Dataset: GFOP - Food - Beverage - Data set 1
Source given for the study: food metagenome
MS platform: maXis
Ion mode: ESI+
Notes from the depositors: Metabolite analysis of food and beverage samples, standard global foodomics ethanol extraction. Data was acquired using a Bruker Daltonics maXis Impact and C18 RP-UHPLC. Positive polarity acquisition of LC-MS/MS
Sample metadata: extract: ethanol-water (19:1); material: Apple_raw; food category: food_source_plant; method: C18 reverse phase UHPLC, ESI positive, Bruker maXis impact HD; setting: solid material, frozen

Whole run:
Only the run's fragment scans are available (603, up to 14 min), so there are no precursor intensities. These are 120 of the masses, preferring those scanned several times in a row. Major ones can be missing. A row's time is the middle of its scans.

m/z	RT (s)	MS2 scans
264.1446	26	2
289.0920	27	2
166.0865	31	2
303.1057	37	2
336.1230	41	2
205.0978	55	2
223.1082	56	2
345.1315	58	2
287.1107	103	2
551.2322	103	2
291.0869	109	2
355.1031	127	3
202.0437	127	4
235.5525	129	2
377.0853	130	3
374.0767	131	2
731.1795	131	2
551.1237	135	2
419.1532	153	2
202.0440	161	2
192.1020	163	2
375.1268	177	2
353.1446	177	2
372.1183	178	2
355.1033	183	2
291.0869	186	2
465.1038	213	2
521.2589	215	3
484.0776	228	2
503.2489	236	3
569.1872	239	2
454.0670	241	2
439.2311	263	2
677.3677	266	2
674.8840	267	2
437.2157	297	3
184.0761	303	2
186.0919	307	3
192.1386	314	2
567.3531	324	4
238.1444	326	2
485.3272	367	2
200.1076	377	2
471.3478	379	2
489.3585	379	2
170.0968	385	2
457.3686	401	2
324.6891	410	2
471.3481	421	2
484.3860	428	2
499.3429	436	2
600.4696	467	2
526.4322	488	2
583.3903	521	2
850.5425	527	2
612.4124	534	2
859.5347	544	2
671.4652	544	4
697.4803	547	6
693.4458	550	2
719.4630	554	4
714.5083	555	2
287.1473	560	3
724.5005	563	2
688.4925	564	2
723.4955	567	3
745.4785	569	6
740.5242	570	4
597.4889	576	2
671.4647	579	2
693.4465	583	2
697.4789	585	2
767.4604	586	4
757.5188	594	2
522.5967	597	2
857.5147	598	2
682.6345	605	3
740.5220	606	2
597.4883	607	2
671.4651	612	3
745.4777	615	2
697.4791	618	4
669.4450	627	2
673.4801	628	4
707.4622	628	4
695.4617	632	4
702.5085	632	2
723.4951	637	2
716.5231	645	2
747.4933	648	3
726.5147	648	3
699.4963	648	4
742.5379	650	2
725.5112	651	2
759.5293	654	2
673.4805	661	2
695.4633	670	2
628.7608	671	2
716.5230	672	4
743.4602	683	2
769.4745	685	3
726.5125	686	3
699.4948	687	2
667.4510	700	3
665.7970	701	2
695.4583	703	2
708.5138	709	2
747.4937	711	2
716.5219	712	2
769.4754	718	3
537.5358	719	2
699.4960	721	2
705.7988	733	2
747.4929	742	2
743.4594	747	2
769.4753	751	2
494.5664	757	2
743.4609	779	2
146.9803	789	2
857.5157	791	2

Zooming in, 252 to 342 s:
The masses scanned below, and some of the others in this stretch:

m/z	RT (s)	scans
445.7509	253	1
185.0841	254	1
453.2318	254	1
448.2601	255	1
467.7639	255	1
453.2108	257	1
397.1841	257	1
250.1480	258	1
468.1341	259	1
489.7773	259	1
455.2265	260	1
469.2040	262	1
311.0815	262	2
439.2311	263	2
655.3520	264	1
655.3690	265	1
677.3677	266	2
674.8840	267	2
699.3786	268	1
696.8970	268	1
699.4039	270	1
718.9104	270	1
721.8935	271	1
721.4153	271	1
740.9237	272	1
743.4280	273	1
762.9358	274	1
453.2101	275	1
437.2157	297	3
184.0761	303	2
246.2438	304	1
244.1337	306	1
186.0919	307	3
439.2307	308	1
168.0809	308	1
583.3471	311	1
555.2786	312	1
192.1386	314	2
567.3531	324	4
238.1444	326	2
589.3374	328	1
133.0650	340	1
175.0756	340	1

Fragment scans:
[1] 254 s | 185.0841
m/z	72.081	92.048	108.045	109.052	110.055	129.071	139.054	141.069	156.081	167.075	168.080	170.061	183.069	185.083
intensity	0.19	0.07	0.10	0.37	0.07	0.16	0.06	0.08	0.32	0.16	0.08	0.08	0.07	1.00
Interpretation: By mass alone: 156.081 C11H10N+, 72.081 C4H10N+.

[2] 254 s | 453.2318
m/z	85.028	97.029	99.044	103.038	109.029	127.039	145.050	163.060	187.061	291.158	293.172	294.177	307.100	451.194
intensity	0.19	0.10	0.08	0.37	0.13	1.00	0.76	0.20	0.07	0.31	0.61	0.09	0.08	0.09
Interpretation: By mass alone: 163.060 C6H11O5+, 145.050 C6H9O4+, 127.039 C6H7O3+, 109.029 C6H5O2+, 99.044 C5H7O2+, 97.029 C5H5O2+, 85.028 C4H5O2+.

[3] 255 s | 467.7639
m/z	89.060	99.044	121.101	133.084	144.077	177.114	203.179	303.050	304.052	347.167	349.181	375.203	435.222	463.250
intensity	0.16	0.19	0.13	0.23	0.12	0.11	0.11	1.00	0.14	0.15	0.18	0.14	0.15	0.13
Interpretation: By mass alone: 144.077 C5H10N3O2+, 121.101 C9H13+, 99.044 C5H7O2+.

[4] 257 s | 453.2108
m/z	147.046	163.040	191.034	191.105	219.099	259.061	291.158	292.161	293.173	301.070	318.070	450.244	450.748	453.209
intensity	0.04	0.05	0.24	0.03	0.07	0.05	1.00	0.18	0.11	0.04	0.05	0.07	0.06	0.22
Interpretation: Ion C21H34NaO9+, likely [M+Na]+ of C21H34O9; structure open. Estimated probability 0.87.
Fragment ions: 163.040: C9H7O3+; 191.034: C10H7O4+; 219.099: C11H16NaO3+; 291.158: C15H24NaO4+; 293.173: C15H26NaO4+; 453.209: C21H34NaO9+ (precursor)

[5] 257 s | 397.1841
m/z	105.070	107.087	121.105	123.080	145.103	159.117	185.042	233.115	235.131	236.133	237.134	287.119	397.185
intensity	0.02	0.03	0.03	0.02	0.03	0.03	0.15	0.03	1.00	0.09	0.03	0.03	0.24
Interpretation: Ion C18H30NaO8+, likely [M+Na]+ of C18H30O8; structure open. Estimated probability 0.98.
Fragment ions: 185.042: C6H10NaO5+; 235.131: C12H20NaO3+; 397.185: C18H30NaO8+ (precursor)

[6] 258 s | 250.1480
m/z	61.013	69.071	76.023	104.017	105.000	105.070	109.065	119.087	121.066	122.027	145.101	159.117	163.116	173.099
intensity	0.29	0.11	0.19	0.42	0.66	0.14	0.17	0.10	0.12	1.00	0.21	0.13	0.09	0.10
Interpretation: Unknown.

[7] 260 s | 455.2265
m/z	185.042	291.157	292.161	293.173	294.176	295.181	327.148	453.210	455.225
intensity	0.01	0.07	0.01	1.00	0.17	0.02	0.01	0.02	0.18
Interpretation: Ion C21H36NaO9+, likely [M+Na]+ of C21H36O9; structure open. Estimated probability 0.99.
Fragment ions: 291.157: C15H24NaO4+; 293.173: C15H26NaO4+; 455.225: C21H36NaO9+ (precursor)

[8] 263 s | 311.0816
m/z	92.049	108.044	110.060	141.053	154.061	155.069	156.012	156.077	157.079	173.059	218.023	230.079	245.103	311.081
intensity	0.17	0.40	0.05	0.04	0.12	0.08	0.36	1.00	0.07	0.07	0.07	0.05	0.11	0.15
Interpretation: Likely Sulfadimethoxine, COc1cc(NS(=O)(=O)c2ccc(N)cc2)nc(OC)n1 (C12H14N4O4S, [M+H]+). Estimated probability 0.79. Likely class: Benzene and substituted derivatives.
Fragment ions: 92.049: C6H6N+; 108.044: C6H6NO+; 110.060: C6H8NO+; 154.061: C6H8N3O2+; 156.012: C6H6NO2S+; 156.077: C6H10N3O2+; 218.023: C6H8N3O4S+; 245.103: C12H13N4O2+; 311.081: C12H15N4O4S+ (precursor)
Possible structures for C12H14N4O4S [M+H]+ (probability): Sulfadimethoxine, COc1cc(NS(=O)(=O)c2ccc(N)cc2)nc(OC)n1 79%; sulphamoprine, COc1cc(OC)nc(NS(=O)(=O)c2ccc(N)cc2)n1 9%; Sulfadoxine, COc1ncnc(NS(=O)(=O)c2ccc(N)cc2)c1OC 5%; none of these 7%

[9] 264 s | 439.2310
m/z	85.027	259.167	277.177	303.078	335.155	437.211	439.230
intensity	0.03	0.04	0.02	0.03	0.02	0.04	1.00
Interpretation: Ion formula probably C21H36NaO8+.

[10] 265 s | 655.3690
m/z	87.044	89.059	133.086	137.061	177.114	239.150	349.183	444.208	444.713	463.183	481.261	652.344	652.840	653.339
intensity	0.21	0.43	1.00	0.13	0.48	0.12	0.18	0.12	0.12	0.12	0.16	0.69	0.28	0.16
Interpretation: By mass alone: 133.086 C6H13O3+, 87.044 C4H7O2+.

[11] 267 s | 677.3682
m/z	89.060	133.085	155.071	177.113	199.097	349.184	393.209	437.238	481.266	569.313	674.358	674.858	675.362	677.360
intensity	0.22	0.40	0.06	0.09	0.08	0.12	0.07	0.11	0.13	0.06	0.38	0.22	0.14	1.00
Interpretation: By mass alone: 89.060 C4H9O2+.

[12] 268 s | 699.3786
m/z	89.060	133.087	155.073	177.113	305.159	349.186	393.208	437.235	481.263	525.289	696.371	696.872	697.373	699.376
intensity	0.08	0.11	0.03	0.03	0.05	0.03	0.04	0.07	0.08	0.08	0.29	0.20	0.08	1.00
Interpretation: By mass alone: 133.087 C6H13O3+, 89.060 C4H9O2+.

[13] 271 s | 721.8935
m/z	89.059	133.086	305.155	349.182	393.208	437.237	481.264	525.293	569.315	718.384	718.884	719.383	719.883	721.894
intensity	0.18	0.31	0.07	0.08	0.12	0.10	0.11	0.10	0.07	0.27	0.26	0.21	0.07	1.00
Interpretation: By mass alone: 133.086 C6H13O3+.

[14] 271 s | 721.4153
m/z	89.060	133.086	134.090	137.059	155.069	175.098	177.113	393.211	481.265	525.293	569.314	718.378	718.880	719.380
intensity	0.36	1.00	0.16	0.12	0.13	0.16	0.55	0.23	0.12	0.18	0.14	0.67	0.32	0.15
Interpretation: By mass alone: 133.086 C6H13O3+, 89.060 C4H9O2+.

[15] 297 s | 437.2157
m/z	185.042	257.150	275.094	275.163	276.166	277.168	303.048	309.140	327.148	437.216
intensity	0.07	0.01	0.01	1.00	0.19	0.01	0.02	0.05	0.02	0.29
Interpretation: Ion C21H34NaO8+, likely [M+Na]+ of C21H34O8; structure open. Estimated probability 0.97.
Fragment ions: 185.042: C6H10NaO5+; 275.163: C15H24NaO3+; 437.216: C21H34NaO8+ (precursor)

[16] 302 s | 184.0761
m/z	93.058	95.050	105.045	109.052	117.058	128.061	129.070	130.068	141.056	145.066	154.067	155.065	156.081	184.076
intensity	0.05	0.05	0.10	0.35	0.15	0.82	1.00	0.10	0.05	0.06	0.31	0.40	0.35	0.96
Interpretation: Ion formula probably C12H10NO+. This spectrum alone may not be enough to confirm it. Estimated probability 0.77.
Fragment ions: 95.050: C6H7O+; 109.052: C6H7NO+•; 117.058: C8H7N+•; 128.061: C10H8+•; 129.070: C10H9+; 156.081: C11H10N+; 184.076: C12H10NO+ (precursor)

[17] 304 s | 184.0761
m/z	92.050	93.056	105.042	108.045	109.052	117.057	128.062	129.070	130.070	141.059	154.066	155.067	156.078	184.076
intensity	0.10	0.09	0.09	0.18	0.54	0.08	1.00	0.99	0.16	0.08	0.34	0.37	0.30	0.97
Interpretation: Ion C12H10NO+, likely [M+H]+ of C12H9NO; structure open. Estimated probability 0.74.
Fragment ions: 92.050: C6H6N+; 108.045: C6H6NO+; 109.052: C6H7NO+•; 128.062: C10H8+•; 129.070: C10H9+; 154.066: C11H8N+; 184.076: C12H10NO+ (precursor)
Possible structures for C12H9NO [M+H]+ (probability): Phenoxazine, c1ccc2c(c1)Nc1ccccc1O2 23%; none of these 77%

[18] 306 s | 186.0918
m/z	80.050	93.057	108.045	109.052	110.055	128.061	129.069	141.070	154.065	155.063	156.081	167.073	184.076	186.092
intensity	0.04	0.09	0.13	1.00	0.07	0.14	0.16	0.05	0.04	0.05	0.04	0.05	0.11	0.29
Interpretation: [M+H]+ of C12H11NO; a weak lead is 4-Hydroxydiphenylamine, Oc1ccc(Nc2ccccc2)cc1 or something close to it. Estimated probability 0.70.
Fragment ions: 108.045: C6H6NO+; 109.052: C6H7NO+•; 128.061: C10H8+•; 129.069: C10H9+; 141.070: C11H9+; 156.081: C11H10N+; 186.092: C12H12NO+ (precursor)
Possible structures for C12H11NO [M+H]+ (probability): 4-Hydroxydiphenylamine, Oc1ccc(Nc2ccccc2)cc1 45%; 3-hydroxydiphenylamine, Oc1cccc(Nc2ccccc2)c1 8%; none of these 47%

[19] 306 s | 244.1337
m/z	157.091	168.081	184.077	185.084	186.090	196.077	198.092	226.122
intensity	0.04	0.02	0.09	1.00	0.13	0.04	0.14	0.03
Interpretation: Ion C15H18NO2+, likely [M+H]+ of C15H17NO2; structure open. Estimated probability 0.95.
Fragment ions: 185.084: C12H11NO+•; 198.092: C13H12NO+
Possible structures for C15H17NO2 [M+H]+ (probability): CC(CO)Oc1ccc(Nc2ccccc2)cc1 (in silico) 11%; 1-(4-phenoxyanilino)propan-2-ol, CC(O)CNc1ccc(Oc2ccccc2)cc1 5%; none of these 84%

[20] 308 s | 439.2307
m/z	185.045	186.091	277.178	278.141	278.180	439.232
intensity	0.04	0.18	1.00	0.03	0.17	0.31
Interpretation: Ion formula C21H36NaO8+; adduct and structure open. Estimated probability 0.93.
Fragment ions: 185.045: C8H9O5+; 277.178: C15H26NaO3+; 439.232: C21H36NaO8+ (precursor)

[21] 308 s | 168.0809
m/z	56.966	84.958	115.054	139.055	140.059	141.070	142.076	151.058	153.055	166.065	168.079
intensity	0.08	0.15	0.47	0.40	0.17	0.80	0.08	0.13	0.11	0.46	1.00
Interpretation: Ion formula probably C12H10N+. This ion alone may not settle the call. Estimated probability 0.81.
Fragment ions: 115.054: C9H7+; 139.055: C11H7+; 141.070: C11H9+; 168.079: C12H10N+ (precursor)

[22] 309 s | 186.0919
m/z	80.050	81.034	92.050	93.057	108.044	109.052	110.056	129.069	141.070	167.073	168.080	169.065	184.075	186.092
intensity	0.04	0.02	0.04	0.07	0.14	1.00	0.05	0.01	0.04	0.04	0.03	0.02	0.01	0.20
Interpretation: Ion formula C12H12NO+; adduct and structure open. Estimated probability 1.00.
Fragment ions: 92.050: C6H6N+; 108.044: C6H6NO+; 109.052: C6H7NO+•; 141.070: C11H9+; 186.092: C12H12NO+ (precursor)

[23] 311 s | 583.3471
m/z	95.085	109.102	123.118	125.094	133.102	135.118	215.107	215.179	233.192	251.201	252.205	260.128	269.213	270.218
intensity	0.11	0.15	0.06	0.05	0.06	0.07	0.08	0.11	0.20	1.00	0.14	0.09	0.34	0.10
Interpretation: By mass alone: 109.102 C8H13+, 95.085 C7H11+.

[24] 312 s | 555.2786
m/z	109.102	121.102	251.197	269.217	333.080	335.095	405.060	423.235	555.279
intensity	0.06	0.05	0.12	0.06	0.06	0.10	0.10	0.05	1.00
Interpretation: Ion formula probably C26H44NaO11+. Estimated probability 0.77.
Fragment ions: 109.102: C8H13+; 121.102: C9H13+; 333.080: C11H18NaO10+; 335.095: C11H20NaO10+; 423.235: C21H36NaO7+; 555.279: C26H44NaO11+ (precursor)

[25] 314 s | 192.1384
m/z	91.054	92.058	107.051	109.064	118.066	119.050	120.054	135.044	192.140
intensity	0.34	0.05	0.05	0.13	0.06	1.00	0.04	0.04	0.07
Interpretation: Ion formula C12H18NO+; adduct and structure open. Estimated probability 1.00. Likely class: Benzene and substituted derivatives.
Fragment ions: 91.054: C7H7+; 109.064: C7H9O+; 118.066: C8H8N+; 119.050: C8H7O+; 192.140: C12H18NO+ (precursor)

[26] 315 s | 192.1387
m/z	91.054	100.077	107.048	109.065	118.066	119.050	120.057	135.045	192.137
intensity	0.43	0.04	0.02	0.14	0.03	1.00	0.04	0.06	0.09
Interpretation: Ion formula C12H18NO+; adduct and structure open. Estimated probability 0.98. Likely class: Benzene and substituted derivatives. This scan alone may not settle the call.
Fragment ions: 91.054: C7H7+; 109.065: C7H9O+; 119.050: C8H7O+; 192.137: C12H18NO+ (precursor)

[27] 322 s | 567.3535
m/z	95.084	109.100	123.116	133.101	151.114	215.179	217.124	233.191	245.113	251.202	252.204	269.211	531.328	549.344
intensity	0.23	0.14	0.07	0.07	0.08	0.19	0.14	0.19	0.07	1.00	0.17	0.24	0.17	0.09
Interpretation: Ion formula probably C31H51O9+. This ion alone may not settle the call.

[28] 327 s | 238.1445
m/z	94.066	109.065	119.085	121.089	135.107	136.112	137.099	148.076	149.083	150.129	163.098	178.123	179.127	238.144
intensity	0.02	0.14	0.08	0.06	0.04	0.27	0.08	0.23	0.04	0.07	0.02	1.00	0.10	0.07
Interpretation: Ion C13H20NO3+, likely [M+H]+ of C13H19NO3; structure open. Estimated probability 0.85.
Fragment ions: 109.065: C7H9O+; 136.112: C9H14N+; 148.076: C9H10NO+; 178.123: C11H16NO+; 238.144: C13H20NO3+ (precursor)

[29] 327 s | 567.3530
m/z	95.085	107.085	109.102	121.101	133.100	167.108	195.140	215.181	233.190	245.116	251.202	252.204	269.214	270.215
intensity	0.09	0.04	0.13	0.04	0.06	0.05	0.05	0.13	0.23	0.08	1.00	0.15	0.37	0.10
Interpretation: Ion formula probably C31H51O9+.

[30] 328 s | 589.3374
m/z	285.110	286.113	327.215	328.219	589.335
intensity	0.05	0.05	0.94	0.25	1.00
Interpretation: [M+Na]+ of C31H50O9; a weak lead is CC1(CO)C2CC3(C(C=O)CCC13)C(OC(=O)CCCCCCCC(O)C(O)CCCCCCO)C=C2C(=O)O or something close to it. Estimated probability 0.55.
Fragment ions: 285.110: C15H18NaO4+; 327.215: C16H32NaO5+; 589.335: C31H50NaO9+ (precursor)

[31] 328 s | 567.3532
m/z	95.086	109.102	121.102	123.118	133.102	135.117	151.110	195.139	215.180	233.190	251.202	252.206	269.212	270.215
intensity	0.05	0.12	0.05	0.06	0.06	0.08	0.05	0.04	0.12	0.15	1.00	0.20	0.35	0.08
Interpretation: Ion formula probably C31H51O9+. Estimated probability 0.69.
Fragment ions: 95.086: C7H11+; 109.102: C8H13+; 121.102: C9H13+; 123.118: C9H15+; 133.102: C10H13+; 135.117: C10H15+; 215.180: C16H23+; 233.190: C16H25O+; 251.202: C16H27O2+; 269.212: C16H29O3+
Possible structures for C31H50O9 [M+H]+ (probability): CC1(CO)C2CC3(C(C=O)CCC13)C(OC(=O)CCCCCCCC(O)C(O)CCCCCCO)C=C2C(=O)O 18%; none of these 82%

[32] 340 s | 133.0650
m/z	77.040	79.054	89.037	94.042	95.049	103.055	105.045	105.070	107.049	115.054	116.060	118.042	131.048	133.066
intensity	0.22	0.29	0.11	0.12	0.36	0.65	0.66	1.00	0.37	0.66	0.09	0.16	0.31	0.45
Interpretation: Ion formula C9H9O+; adduct and structure open. This scan alone may not settle the call. Estimated probability 0.98.
Fragment ions: 79.054: C6H7+; 94.042: C6H6O+•; 95.049: C6H7O+; 103.055: C8H7+; 105.070: C8H9+; 107.049: C7H7O+; 115.054: C9H7+; 118.042: C8H6O+•; 133.066: C9H9O+ (precursor)

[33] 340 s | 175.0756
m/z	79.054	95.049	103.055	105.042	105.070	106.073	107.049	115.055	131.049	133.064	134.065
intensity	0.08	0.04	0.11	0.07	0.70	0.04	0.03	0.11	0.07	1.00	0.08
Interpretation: Ion formula C11H11O2+; adduct and structure open. Estimated probability 1.00.
Fragment ions: 79.054: C6H7+; 95.049: C6H7O+; 103.055: C8H7+; 105.070: C8H9+; 115.055: C9H7+; 131.049: C9H7O+; 133.064: C9H9O+
Possible structures for C11H12O3 [M+H-H2O]+ (probability): [4-[(1S)-1-hydroxyprop-2-enyl]phenyl] acetate, C=CC(O)c1ccc(OC(C)=O)cc1 18%; none of these 82%

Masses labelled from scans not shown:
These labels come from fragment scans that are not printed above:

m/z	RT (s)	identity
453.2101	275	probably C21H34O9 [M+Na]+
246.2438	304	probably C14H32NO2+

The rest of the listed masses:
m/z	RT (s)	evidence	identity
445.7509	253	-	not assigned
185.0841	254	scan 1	not assigned
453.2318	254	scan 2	not assigned
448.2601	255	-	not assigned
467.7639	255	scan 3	not assigned
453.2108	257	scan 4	probably C21H34O9 [M+Na]+
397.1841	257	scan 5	probably C18H30O8 [M+Na]+
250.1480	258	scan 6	not assigned
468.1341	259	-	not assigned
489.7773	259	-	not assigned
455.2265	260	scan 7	probably C21H36O9 [M+Na]+
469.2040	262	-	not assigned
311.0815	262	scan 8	likely Sulfadimethoxine, C12H14N4O4S [M+H]+, often an added standard
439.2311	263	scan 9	tentatively C21H36NaO8+
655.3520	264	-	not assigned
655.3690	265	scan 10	not assigned
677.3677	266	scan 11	not assigned
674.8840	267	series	likely an ethoxylated polymer, in a series with steps of C2H4O
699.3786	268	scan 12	not assigned
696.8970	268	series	likely an ethoxylated polymer, in a series with steps of C2H4O
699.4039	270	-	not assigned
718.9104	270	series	likely an ethoxylated polymer, in a series with steps of C2H4O
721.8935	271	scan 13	not assigned
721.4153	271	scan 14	not assigned
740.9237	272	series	likely an ethoxylated polymer, in a series with steps of C2H4O
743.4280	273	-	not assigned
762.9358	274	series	likely an ethoxylated polymer, in a series with steps of C2H4O
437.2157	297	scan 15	probably C21H34O8 [M+Na]+
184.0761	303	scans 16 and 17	probably C12H9NO [M+H]+
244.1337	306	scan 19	probably C15H17NO2 [M+H]+
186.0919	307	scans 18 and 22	tentatively 4-Hydroxydiphenylamine or an isomer, C12H11NO [M+H]+, usually a lab contaminant
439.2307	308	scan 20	C21H36NaO8+
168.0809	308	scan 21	tentatively C12H10N+
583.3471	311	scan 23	not assigned
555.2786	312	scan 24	tentatively C26H44NaO11+
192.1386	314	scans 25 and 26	C12H18NO+
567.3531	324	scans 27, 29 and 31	tentatively C31H51O9+
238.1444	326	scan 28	probably C13H19NO3 [M+H]+
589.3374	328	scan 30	tentatively CC1(CO)C2CC3(C(C=O)CCC13)C(OC(=O)CCCCCCCC(O)C(O)CCCCCCO)C=C2C(=O)O or an isomer, C31H50O9 [M+Na]+
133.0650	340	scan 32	probably C9H9O+
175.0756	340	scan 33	C11H11O2+